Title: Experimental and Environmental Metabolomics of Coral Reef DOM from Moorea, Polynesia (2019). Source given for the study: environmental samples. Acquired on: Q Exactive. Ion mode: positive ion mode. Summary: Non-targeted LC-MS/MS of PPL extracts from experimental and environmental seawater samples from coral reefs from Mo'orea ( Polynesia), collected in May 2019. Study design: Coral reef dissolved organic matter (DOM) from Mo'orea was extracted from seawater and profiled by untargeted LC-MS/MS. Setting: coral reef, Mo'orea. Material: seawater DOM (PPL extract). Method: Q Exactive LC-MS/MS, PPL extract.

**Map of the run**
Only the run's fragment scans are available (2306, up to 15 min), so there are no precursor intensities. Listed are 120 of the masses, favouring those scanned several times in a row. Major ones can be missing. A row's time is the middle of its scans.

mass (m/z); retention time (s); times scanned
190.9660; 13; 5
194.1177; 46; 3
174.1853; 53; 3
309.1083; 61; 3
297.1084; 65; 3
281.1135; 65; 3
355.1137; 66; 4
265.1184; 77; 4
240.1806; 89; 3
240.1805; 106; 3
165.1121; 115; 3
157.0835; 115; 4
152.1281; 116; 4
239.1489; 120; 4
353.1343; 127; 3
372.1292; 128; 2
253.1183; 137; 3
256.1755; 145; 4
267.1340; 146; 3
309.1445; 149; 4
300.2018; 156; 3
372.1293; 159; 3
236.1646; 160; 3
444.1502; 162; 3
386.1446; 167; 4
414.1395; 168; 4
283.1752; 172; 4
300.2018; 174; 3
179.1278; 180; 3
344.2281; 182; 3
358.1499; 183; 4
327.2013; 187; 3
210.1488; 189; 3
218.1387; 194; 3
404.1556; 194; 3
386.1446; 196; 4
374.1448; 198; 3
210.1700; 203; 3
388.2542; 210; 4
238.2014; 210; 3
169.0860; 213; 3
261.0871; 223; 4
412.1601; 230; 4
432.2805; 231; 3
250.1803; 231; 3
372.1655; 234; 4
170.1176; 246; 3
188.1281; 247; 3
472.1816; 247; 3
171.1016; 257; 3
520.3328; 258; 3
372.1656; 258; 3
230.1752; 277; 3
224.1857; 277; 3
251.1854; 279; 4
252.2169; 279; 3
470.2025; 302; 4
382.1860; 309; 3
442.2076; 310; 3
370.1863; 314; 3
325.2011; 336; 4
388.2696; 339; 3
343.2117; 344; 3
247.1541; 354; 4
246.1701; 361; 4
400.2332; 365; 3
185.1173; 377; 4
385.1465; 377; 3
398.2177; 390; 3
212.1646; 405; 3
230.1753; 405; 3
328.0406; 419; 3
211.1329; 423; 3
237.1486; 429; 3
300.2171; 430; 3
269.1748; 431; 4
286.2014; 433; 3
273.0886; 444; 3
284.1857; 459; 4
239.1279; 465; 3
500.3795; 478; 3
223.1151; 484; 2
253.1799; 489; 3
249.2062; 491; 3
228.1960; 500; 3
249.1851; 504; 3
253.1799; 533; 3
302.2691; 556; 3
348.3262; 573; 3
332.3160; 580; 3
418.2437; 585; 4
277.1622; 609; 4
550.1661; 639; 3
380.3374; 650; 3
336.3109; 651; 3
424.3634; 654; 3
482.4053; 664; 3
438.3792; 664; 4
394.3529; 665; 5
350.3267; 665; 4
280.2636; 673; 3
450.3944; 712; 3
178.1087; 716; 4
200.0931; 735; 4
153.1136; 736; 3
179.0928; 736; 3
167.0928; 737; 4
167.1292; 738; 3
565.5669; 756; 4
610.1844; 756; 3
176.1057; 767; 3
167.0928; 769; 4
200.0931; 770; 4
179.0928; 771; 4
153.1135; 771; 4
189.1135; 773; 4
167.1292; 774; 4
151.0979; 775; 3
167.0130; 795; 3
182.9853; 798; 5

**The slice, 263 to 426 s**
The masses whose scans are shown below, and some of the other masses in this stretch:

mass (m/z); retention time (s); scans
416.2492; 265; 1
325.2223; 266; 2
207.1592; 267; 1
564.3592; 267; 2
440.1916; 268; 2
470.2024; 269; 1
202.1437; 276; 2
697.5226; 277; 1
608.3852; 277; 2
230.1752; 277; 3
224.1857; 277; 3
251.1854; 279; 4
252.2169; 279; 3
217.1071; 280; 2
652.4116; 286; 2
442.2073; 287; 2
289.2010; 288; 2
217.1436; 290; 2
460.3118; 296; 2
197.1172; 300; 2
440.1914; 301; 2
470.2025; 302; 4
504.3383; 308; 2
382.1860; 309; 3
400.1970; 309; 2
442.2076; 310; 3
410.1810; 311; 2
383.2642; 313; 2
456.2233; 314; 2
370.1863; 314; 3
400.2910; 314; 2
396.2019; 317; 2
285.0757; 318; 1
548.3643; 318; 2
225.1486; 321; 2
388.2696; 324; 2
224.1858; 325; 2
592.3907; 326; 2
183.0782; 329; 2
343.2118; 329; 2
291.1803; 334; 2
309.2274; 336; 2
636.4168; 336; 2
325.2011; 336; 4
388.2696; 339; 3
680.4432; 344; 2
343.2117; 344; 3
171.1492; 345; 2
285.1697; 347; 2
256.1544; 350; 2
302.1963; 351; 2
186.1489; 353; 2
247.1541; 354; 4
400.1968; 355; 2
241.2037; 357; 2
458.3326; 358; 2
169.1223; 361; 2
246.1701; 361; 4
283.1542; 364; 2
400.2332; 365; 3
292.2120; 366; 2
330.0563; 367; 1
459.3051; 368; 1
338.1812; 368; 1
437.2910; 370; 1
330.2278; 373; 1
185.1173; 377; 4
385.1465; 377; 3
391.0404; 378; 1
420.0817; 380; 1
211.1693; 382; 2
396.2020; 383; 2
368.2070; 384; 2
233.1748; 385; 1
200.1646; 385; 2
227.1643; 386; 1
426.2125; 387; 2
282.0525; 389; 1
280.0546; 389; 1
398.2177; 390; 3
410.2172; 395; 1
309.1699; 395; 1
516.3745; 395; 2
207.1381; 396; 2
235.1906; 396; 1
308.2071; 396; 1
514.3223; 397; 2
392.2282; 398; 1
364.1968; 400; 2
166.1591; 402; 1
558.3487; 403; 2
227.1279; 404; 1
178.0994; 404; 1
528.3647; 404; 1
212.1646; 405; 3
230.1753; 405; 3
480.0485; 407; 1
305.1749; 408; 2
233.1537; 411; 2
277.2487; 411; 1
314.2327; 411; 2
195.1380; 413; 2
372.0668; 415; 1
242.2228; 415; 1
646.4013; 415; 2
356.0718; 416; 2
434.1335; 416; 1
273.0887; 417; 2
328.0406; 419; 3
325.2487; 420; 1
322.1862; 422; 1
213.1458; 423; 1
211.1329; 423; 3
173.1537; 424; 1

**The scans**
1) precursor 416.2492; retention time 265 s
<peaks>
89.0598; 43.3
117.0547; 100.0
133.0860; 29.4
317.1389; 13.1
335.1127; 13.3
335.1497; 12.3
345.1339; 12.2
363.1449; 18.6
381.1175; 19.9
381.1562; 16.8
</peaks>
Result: Ion C17H38NO10+, likely [M+NH4]+ of C17H34O10; structure open. A better scan would help confirm this. (p = 0.87).
Possible structures for C17H34O10 [M+NH4]+ (probability): O=C(O)CCOCCOCCOCCOCCOCCOCCOCCO, p=0.08; COC(=O)COCCOCCOCCOCCOCCOCCOCCO, p=0.08; none of these, p=0.84
Peak formulas, by exact mass: 133.0860: C6H13O3+; 117.0547: C5H9O3+; 89.0598: C4H9O2+

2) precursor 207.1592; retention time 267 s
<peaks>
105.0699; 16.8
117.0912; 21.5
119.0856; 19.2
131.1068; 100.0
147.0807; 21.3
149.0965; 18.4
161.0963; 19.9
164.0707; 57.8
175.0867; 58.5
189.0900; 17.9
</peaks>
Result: Ion C10H23O4+, likely [M+H]+ of C10H22O4; structure open.

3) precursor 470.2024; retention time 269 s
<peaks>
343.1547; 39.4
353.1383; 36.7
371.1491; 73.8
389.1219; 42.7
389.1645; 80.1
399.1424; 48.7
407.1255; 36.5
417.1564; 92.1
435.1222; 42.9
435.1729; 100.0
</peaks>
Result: Ion C22H32NO10+, likely [M+NH4]+ of C22H28O10; structure open.

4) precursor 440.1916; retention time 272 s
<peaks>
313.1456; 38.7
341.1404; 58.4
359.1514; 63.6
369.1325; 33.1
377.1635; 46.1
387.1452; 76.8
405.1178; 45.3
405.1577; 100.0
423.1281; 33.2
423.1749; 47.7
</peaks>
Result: Ion formula C21H30NO9+; adduct and structure open. A better scan would help confirm this.

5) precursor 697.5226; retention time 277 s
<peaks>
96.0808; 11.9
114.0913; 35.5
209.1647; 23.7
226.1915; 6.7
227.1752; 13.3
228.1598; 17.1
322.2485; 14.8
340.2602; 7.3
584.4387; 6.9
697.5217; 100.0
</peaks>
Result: [M+H]+ of C36H68N6O7, probably NCCCCCC(=O)NCCCCCC(=O)NCCCCCC(=O)NCCCCCC(=O)NCCCCCC(=O)NCCCCCC(=O)O. (p = 0.78).
Possible structures for C36H68N6O7 [M+H]+ (probability): NCCCCCC(=O)NCCCCCC(=O)NCCCCCC(=O)NCCCCCC(=O)NCCCCCC(=O)NCCCCCC(=O)O, p=0.78; none of these, p=0.22
Peak formulas, by exact mass: 697.5217: C36H69N6O7+ (precursor); 584.4387: C30H58N5O6+; 340.2602: C18H34N3O3+ (*C(=O)CCCCCNC(=O)CCCCCNC(=O)CCCCCN); 322.2485: C18H32N3O2+; 228.1598: C12H22NO3+ (*CCCCCC(=O)NCCCCCC(=O)O); 227.1752: C12H23N2O2+ (*C(=O)CCCCCNC(=O)CCCCCN); 226.1915: C12H24N3O+; 209.1647: C12H21N2O+; 114.0913: C6H12NO+ (*C(=O)CCCCCN); 96.0808: C6H10N+

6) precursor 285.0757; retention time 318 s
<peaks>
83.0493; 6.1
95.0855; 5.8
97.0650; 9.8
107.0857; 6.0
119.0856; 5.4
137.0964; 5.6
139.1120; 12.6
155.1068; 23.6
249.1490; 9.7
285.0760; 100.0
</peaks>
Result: Small ions: 97.0650 C6H9O+, 83.0493 C5H7O+.

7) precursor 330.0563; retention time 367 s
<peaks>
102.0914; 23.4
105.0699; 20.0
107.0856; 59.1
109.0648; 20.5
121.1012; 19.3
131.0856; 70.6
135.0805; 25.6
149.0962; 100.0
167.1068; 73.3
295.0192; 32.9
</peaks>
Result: Mass differences fit H2O + NH3 to 295.0192. Small ions: 121.1012 C9H13+, 109.0648 C7H9O+, 107.0856 C8H11+, 105.0699 C8H9+, 102.0914 C5H12NO+.

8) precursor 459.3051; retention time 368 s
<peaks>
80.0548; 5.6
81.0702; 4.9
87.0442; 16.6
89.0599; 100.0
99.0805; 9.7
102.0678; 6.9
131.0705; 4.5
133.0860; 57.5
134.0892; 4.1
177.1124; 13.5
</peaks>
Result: Small ions: 133.0860 C6H13O3+, 99.0805 C6H11O+, 89.0599 C4H9O2+, 87.0442 C4H7O2+. Often a marker: 133.0860 (polyethylene glycol unit), 89.0599 (polyethylene glycol unit); isomers are possible.

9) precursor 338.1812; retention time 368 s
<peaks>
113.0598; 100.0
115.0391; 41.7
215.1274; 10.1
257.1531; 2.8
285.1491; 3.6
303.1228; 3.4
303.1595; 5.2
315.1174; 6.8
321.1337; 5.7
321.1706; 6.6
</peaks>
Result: Ion C14H28NO8+, likely [M+NH4]+ of C14H24O8; structure open. (p = 0.93). Likely class: Carboxylic acids and derivatives. A better scan would help confirm this.
Peak formulas, by exact mass: 215.1274: C11H19O4+; 115.0391: C5H7O3+; 113.0598: C6H9O2+

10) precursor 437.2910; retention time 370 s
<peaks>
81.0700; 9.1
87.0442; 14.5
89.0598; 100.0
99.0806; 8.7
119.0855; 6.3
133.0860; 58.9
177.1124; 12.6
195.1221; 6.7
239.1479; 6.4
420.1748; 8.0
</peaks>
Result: Small ions: 133.0860 C6H13O3+, 119.0855 C9H11+, 99.0806 C6H11O+, 89.0598 C4H9O2+, 87.0442 C4H7O2+, 81.0700 C6H9+. Often a marker: 133.0860 (polyethylene glycol unit), 89.0598 (polyethylene glycol unit); isomers are possible. Ranked ion formulas (unconfirmed): C25H41O6+, score 0.15.

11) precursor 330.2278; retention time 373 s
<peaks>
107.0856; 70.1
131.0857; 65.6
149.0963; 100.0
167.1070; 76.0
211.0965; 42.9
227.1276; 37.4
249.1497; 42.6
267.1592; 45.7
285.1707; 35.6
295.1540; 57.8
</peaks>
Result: Ion C17H32NO5+, likely [M+NH4]+ of C17H28O5; structure open. (p = 0.81).
Peak formulas, by exact mass: 285.1707: C15H25O5+ (loss of C2H7N); 267.1592: C15H23O4+; 227.1276: C12H19O4+; 167.1070: C10H15O2+; 149.0963: C10H13O+; 131.0857: C10H11+; 107.0856: C8H11+

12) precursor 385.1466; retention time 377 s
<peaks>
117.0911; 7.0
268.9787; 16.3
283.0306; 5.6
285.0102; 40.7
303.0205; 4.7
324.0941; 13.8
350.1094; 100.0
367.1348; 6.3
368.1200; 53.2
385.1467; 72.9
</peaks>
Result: Ion formula C16H26NaO9+; adduct and structure open. A better scan would help confirm this.

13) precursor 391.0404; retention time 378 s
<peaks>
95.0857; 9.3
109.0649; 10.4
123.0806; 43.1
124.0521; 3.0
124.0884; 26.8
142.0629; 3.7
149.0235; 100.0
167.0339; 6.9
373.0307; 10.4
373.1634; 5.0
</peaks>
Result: Mass differences fit H2O to 373.0307. Small ions: 123.0806 C8H11O+, 109.0649 C7H9O+, 95.0857 C7H11+. Ranked ion formulas (unconfirmed): C12H17NaO11P+, score 0.31; C19H16ClO5S+, score 0.11.

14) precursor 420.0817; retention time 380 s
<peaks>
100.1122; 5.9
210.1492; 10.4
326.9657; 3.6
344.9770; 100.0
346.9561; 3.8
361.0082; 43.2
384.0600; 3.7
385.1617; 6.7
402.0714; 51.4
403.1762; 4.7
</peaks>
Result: Mass differences fit H2O to 402.0714, C3H9N to 361.0082. Small ions: 100.1122 C6H14N+. Ranked ion formulas (unconfirmed): C12H24NO11P2+, score 0.21; C18H20ClNNaO7+, score 0.21.

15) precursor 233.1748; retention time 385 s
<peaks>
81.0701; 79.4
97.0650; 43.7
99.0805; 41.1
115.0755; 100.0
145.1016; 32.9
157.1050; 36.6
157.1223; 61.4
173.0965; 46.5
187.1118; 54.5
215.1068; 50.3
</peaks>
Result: Ion formula C12H25O4+; adduct and structure open. A better scan would help confirm this. (p = 0.95).
Peak formulas, by exact mass: 157.1223: C9H17O2+ (loss of C3H8O2); 145.1016: C11H13+; 115.0755: C6H11O2+; 99.0805: C6H11O+; 97.0650: C6H9O+; 81.0701: C6H9+

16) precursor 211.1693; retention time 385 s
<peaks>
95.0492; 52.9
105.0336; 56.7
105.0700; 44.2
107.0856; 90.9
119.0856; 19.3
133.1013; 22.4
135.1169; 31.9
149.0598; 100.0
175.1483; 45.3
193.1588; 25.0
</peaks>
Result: Ion C13H23O2+, likely [M+H]+ of C13H22O2; structure open. (p = 0.92).
Peak formulas, by exact mass: 193.1588: C13H21O+ (loss of H2O); 175.1483: C13H19+ (loss of 2 H2O); 135.1169: C10H15+ (loss of C3H8O2); 133.1013: C10H13+; 107.0856: C8H11+; 105.0700: C8H9+; 95.0492: C6H7O+

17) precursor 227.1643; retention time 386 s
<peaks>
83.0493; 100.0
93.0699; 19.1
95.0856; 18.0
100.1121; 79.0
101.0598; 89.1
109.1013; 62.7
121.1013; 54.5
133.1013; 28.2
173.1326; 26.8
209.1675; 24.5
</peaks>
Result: Ion C13H23O3+, likely [M+H]+ of C13H22O3; structure open. (p = 0.90).
Peak formulas, by exact mass: 173.1326: C13H17+ (loss of 3 H2O); 133.1013: C10H13+; 121.1013: C9H13+; 109.1013: C8H13+; 101.0598: C5H9O2+; 95.0856: C7H11+; 93.0699: C7H9+; 83.0493: C5H7O+

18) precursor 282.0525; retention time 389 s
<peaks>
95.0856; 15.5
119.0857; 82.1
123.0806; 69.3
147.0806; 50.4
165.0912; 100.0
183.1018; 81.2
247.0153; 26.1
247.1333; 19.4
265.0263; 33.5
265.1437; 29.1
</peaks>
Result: Tentative composition C10H19BrNO3+. What was isolated is the M+2 isotope of that ion.

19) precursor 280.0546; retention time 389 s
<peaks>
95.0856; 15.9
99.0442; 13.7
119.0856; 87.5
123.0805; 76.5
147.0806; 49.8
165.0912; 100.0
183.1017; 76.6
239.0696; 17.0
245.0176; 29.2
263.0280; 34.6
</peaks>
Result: Ion C10H19BrNO3+, likely [M+NH4]+ of C10H15BrO3; structure open. (p = 0.90).
Peak formulas, by exact mass: 263.0280: C10H16BrO3+ (loss of NH3); 245.0176: C10H14BrO2+ (loss of H2O + NH3); 147.0806: C10H11O+; 123.0805: C8H11O+; 119.0856: C9H11+; 99.0442: C5H7O2+; 95.0856: C7H11+

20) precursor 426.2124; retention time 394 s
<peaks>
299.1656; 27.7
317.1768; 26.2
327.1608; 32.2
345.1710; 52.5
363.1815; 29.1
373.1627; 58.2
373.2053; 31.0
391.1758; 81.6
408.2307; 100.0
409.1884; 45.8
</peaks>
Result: Ion C21H32NO8+, likely [M+NH4]+ of C21H28O8; structure open.

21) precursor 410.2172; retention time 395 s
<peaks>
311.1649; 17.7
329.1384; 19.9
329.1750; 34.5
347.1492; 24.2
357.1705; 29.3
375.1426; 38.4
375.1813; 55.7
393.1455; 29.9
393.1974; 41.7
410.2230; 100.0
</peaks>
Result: Mass differences fit H2O + NH3 to 375.1813.

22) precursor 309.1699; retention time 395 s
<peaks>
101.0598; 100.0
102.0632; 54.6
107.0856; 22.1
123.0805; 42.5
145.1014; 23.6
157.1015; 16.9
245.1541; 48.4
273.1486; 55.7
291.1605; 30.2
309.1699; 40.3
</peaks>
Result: Ion C17H25O5+, likely [M+H]+ of C17H24O5; structure open. (p = 0.80).
Peak formulas, by exact mass: 309.1699: C17H25O5+ (precursor); 273.1486: C17H21O3+ (loss of 2 H2O); 245.1541: C16H21O2+ (loss of CH2O2 + H2O); 157.1015: C12H13+; 145.1014: C11H13+; 123.0805: C8H11O+; 107.0856: C8H11+; 101.0598: C5H9O2+

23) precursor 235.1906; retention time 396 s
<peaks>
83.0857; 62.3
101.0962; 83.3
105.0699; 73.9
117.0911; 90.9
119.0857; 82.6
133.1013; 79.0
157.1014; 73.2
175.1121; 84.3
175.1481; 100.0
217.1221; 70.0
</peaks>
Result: Small ions: 117.0911 C6H13O2+, 101.0962 C6H13O+.

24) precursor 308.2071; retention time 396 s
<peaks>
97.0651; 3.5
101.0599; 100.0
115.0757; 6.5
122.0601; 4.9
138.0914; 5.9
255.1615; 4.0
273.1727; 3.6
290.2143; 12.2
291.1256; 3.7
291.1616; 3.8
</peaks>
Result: Tentative composition C14H30NO6+. (p = 0.63).
Peak formulas, by exact mass: 115.0757: C6H11O2+; 101.0599: C5H9O2+

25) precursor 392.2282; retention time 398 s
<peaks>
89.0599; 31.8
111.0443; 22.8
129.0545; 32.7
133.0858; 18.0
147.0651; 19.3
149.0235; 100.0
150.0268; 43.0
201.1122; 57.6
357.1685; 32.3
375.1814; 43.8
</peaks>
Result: Ion C18H34NO8+, likely [M+NH4]+ of C18H30O8; structure open. (p = 0.89).
Peak formulas, by exact mass: 201.1122: C10H17O4+; 149.0235: C8H5O3+; 147.0651: C6H11O4+; 133.0858: C6H13O3+; 129.0545: C6H9O3+; 111.0443: C6H7O2+; 89.0599: C4H9O2+

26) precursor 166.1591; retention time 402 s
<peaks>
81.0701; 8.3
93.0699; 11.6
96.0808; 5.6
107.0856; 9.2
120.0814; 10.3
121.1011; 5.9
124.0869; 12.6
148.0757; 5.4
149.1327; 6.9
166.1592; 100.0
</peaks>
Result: Ion formula C11H20N+; adduct and structure open. Possibly formed in the source. (p = 0.98).
Peak formulas, by exact mass: 166.1592: C11H20N+ (precursor); 149.1327: C11H17+ (loss of NH3); 121.1011: C9H13+ (loss of C2H7N); 107.0856: C8H11+ (loss of C3H9N); 96.0808: C6H10N+ (loss of C5H10); 93.0699: C7H9+ (loss of C4H11N); 81.0701: C6H9+ (loss of C5H11N)

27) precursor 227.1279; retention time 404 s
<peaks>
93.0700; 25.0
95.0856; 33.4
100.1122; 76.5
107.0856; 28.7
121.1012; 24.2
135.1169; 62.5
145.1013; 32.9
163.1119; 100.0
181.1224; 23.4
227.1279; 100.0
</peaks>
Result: Ion C12H19O4+, likely [M+H]+ of C12H18O4; structure open. (p = 0.87).
Peak formulas, by exact mass: 227.1279: C12H19O4+ (precursor); 181.1224: C11H17O2+ (loss of CH2O2); 163.1119: C11H15O+ (loss of CH2O2 + H2O); 145.1013: C11H13+; 135.1169: C10H15+ (loss of C2H4O4); 121.1012: C9H13+; 107.0856: C8H11+; 95.0856: C7H11+; 93.0700: C7H9+

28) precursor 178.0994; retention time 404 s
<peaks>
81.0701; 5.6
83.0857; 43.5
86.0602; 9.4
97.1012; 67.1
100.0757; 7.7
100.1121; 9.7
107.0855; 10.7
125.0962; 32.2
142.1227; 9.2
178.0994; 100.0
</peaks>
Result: Tentatively 8-chlorooctanamide, NC(=O)CCCCCCCCl (C8H16ClNO, [M+H]+). (p = 0.64).
Possible structures for C8H16ClNO [M+H]+ (probability): 8-chlorooctanamide, NC(=O)CCCCCCCCl, p=0.64; none of these, p=0.36
Peak formulas, by exact mass: 178.0994: C8H17ClNO+ (precursor); 142.1227: C8H16NO+ (loss of HCl); 100.1121: C6H14N+ (loss of C2H3ClO); 100.0757: C5H10NO+ (loss of C3H7Cl); 97.1012: C7H13+ (loss of CH4ClNO); 86.0602: C4H8NO+ (loss of C4H9Cl); 83.0857: C6H11+ (loss of C2H6ClNO); 81.0701: C6H9+

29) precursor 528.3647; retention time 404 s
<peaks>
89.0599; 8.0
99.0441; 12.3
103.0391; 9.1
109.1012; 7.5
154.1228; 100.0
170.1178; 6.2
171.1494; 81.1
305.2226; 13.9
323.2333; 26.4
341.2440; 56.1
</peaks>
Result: Ion C27H50N3O7+, likely [M+H]+ of C27H49N3O7; structure open. A better scan would help confirm this. (p = 0.78).
Peak formulas, by exact mass: 341.2440: C18H33N2O4+; 323.2333: C18H31N2O3+; 305.2226: C18H29N2O2+; 171.1494: C9H19N2O+; 170.1178: C9H16NO2+; 154.1228: C9H16NO+; 109.1012: C8H13+; 103.0391: C4H7O3+; 99.0441: C5H7O2+

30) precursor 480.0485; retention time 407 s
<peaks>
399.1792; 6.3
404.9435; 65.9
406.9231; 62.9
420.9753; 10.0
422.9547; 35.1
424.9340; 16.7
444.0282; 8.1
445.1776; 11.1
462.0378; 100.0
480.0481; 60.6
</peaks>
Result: Mass differences fit H2O to 462.0378, C3H9N to 420.9753.

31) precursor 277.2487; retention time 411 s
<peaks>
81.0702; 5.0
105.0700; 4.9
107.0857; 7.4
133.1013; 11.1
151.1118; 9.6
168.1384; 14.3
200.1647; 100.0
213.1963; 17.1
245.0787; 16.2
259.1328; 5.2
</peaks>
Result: Ranked ion formulas (unconfirmed): C14H33N2O3+, score 0.23.

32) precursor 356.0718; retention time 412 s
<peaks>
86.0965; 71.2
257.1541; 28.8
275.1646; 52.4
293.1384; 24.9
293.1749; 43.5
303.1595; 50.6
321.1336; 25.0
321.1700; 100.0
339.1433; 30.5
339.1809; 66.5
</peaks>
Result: Small ions: 86.0965 C5H12N+. Often a marker: 86.0965 (leucine or isoleucine immonium); isomers are possible.

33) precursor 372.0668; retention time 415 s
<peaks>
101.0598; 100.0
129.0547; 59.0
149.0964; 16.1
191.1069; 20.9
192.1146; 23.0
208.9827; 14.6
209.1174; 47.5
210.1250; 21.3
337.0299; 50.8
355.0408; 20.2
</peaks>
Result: Mass differences fit NH3 to 355.0408, H2O + NH3 to 337.0299. Ranked ion formulas (unconfirmed): C15H19NO6PS+, score 0.51; C16H19ClNO5S+, score 0.35. The first would be C15H18NO6PS as [M+H]+. If C15H19NO6PS+: fragments: 355.0408 C15H16O6PS+, 337.0299 C15H14O5PS+, 209.1174 C12H17O3+, 191.1069 C12H15O2+, 149.0964 C10H13O+, 129.0547 C6H9O3+, 101.0598 C5H9O2+.

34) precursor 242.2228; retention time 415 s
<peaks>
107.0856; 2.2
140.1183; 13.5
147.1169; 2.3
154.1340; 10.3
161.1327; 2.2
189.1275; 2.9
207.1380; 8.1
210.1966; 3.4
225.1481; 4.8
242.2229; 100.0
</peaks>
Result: Ion C13H28N3O+, likely [M+H]+ of C13H27N3O; structure open. A better scan would help confirm this. (p = 0.80).
Peak formulas, by exact mass: 242.2229: C13H28N3O+ (precursor); 210.1966: C12H24N3+ (loss of CH4O); 154.1340: C8H16N3+ (loss of C5H12O); 140.1183: C7H14N3+; 107.0856: C8H11+

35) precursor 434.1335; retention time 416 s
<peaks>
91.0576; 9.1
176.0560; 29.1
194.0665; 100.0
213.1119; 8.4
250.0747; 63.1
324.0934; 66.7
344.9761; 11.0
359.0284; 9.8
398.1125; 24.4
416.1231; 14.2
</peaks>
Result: Mass differences fit H2O to 416.1231, 2 H2O to 398.1125.

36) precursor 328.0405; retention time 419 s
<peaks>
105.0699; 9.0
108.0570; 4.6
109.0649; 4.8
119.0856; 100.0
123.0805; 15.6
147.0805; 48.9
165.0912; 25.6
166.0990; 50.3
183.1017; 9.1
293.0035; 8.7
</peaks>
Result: Small ions: 123.0805 C8H11O+, 119.0856 C9H11+, 105.0699 C8H9+. Ranked ion formulas (unconfirmed): C14H15ClNO4S+, score 0.42.

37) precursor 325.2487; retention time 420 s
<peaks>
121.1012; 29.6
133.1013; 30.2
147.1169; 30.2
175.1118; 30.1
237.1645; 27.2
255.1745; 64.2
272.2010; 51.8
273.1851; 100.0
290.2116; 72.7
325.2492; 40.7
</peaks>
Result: Ion C18H33N2O3+, likely [M+H]+ of C18H32N2O3; structure open. A better scan would help confirm this. (p = 0.85).
Peak formulas, by exact mass: 325.2492: C18H33N2O3+ (precursor); 290.2116: C18H28NO2+ (loss of H2O + NH3); 272.2010: C18H26NO+ (loss of 2 H2O + NH3); 175.1118: C12H15O+; 147.1169: C11H15+; 133.1013: C10H13+; 121.1012: C9H13+

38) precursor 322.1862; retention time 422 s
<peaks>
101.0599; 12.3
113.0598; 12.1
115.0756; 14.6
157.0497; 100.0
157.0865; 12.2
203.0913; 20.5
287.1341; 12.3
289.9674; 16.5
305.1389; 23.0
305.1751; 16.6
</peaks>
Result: Ion C14H28NO7+, likely [M+NH4]+ of C14H24O7; structure open. (p = 0.86).
Peak formulas, by exact mass: 203.0913: C9H15O5+; 157.0865: C8H13O3+; 157.0497: C7H9O4+; 115.0756: C6H11O2+; 113.0598: C6H9O2+; 101.0599: C5H9O2+

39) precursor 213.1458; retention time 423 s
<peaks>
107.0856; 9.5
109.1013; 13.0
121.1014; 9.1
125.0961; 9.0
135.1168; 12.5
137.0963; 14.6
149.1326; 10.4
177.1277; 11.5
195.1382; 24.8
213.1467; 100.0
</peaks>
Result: Small ions: 137.0963 C9H13O+.

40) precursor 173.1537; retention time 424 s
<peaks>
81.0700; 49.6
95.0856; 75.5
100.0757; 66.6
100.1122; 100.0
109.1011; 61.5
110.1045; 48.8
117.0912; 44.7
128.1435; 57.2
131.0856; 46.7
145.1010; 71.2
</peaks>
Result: Mass differences fit C4H8 to 117.0912. Small ions: 128.1435 C8H18N+, 117.0912 C6H13O2+, 100.1122 C6H14N+, 100.0757 C5H10NO+.

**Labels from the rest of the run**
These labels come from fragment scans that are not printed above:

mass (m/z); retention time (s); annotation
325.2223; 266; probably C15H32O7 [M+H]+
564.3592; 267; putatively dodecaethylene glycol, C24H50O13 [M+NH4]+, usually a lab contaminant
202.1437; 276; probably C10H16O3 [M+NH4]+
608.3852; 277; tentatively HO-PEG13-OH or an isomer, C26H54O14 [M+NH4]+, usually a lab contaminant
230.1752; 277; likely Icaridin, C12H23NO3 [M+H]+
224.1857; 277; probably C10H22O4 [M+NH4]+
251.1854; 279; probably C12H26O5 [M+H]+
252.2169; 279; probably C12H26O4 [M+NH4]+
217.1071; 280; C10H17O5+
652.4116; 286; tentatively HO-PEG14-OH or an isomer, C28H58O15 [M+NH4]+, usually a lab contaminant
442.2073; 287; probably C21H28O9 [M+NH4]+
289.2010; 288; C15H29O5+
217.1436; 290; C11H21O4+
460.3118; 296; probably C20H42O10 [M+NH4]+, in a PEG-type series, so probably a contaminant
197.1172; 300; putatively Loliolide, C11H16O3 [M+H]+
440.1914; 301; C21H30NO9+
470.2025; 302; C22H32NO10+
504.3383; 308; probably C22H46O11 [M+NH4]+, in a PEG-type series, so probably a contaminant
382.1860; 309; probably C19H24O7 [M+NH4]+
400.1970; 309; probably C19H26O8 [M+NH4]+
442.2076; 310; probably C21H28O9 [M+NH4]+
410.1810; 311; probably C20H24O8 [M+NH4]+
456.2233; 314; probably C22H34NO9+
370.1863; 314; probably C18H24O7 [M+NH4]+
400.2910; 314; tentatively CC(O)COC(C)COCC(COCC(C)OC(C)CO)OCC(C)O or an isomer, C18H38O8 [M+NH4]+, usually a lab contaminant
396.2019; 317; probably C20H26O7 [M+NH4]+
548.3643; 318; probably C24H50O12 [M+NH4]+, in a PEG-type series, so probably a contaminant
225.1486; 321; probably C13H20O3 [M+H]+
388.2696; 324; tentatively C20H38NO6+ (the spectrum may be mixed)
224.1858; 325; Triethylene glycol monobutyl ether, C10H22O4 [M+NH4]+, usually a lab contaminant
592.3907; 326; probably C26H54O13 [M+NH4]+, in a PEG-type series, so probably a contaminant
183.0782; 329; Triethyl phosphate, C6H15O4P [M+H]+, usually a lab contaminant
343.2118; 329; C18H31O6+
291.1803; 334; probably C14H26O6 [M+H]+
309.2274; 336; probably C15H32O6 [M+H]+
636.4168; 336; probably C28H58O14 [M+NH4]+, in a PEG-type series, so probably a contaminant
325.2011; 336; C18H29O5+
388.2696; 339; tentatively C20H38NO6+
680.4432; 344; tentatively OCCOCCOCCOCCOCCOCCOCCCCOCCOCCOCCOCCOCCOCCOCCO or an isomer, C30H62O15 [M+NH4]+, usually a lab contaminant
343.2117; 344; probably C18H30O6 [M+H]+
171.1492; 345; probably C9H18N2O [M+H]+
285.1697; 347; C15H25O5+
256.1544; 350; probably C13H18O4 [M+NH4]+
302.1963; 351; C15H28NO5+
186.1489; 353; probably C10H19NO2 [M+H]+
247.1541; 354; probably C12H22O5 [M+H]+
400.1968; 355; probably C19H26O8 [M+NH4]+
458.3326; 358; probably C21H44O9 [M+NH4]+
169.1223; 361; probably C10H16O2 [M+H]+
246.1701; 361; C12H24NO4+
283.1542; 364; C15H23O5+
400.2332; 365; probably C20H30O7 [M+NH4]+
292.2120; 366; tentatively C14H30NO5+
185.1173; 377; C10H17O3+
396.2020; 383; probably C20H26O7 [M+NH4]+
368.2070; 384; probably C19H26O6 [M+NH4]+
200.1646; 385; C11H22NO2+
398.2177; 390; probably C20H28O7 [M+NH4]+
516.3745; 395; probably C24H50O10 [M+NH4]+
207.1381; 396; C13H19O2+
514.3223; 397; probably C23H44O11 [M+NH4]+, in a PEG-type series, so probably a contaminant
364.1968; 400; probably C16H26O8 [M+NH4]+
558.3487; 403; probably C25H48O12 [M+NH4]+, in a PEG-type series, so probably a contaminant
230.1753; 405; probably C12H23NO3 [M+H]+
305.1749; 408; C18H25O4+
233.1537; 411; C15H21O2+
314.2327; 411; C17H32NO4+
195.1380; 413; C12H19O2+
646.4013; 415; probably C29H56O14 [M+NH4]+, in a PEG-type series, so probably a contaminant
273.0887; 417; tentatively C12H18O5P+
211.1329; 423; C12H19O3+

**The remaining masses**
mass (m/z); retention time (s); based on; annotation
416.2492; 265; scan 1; probably C17H34O10 [M+NH4]+, in a PEG-type series, so probably a contaminant
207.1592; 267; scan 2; probably C10H22O4 [M+H]+
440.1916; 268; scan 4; probably C21H30NO9+
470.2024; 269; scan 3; probably C22H28O10 [M+NH4]+
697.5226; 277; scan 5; likely NCCCCCC(=O)NCCCCCC(=O)NCCCCCC(=O)NCCCCCC(=O)NCCCCCC(=O)NCCCCCC(=O)O, C36H68N6O7 [M+H]+, usually a lab contaminant
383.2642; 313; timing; probably [M+H]+ of the molecule that gives 400.2910 (tentatively CC(O)COC(C)COCC(COCC(C)OC(C)CO)OCC(C)O or an isomer), usually a lab contaminant
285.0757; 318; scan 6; not assigned
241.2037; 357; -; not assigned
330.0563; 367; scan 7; not assigned
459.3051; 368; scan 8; not assigned
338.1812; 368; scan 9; probably C14H24O8 [M+NH4]+
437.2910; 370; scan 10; not assigned
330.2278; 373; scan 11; probably C17H28O5 [M+NH4]+
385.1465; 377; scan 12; probably C16H26NaO9+
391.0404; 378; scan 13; not assigned
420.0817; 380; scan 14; not assigned
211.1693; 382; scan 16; probably C13H22O2 [M+H]+
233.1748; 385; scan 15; probably C12H25O4+
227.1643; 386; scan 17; probably C13H22O3 [M+H]+
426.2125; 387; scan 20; probably C21H28O8 [M+NH4]+
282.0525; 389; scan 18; perhaps an isotope peak of C10H19BrNO3+
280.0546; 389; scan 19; probably C10H15BrO3 [M+NH4]+
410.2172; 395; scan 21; not assigned
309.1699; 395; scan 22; probably C17H24O5 [M+H]+
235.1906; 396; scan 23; not assigned
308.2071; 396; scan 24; tentatively C14H30NO6+
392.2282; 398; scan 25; probably C18H30O8 [M+NH4]+
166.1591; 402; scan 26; C11H20N+
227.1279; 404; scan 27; probably C12H18O4 [M+H]+
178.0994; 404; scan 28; tentatively 8-chlorooctanamide, C8H16ClNO [M+H]+
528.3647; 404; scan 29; probably C27H49N3O7 [M+H]+
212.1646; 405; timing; probably [M+H-H2O]+ of the molecule that gives 230.1753 (C12H23NO3)
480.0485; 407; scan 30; not assigned
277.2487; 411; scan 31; not assigned
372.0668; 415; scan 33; not assigned
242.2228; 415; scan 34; probably C13H27N3O [M+H]+
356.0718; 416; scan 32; not assigned
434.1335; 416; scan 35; not assigned
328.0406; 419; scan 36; not assigned
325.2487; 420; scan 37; probably C18H32N2O3 [M+H]+
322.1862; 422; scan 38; probably C14H24O7 [M+NH4]+
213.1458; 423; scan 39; not assigned
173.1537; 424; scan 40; not assigned

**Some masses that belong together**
- At 314 s, 2 masses probably come from one molecule, tentatively CC(O)COC(C)COCC(COCC(C)OC(C)CO)OCC(C)O or an isomer (C18H38O8), usually a lab contaminant: 400.2910 [M+NH4]+ and 383.2642 [M+H]+.
- At 405 s, 2 masses probably come from one molecule, C12H23NO3: 230.1753 [M+H]+ and 212.1646 [M+H-H2O]+.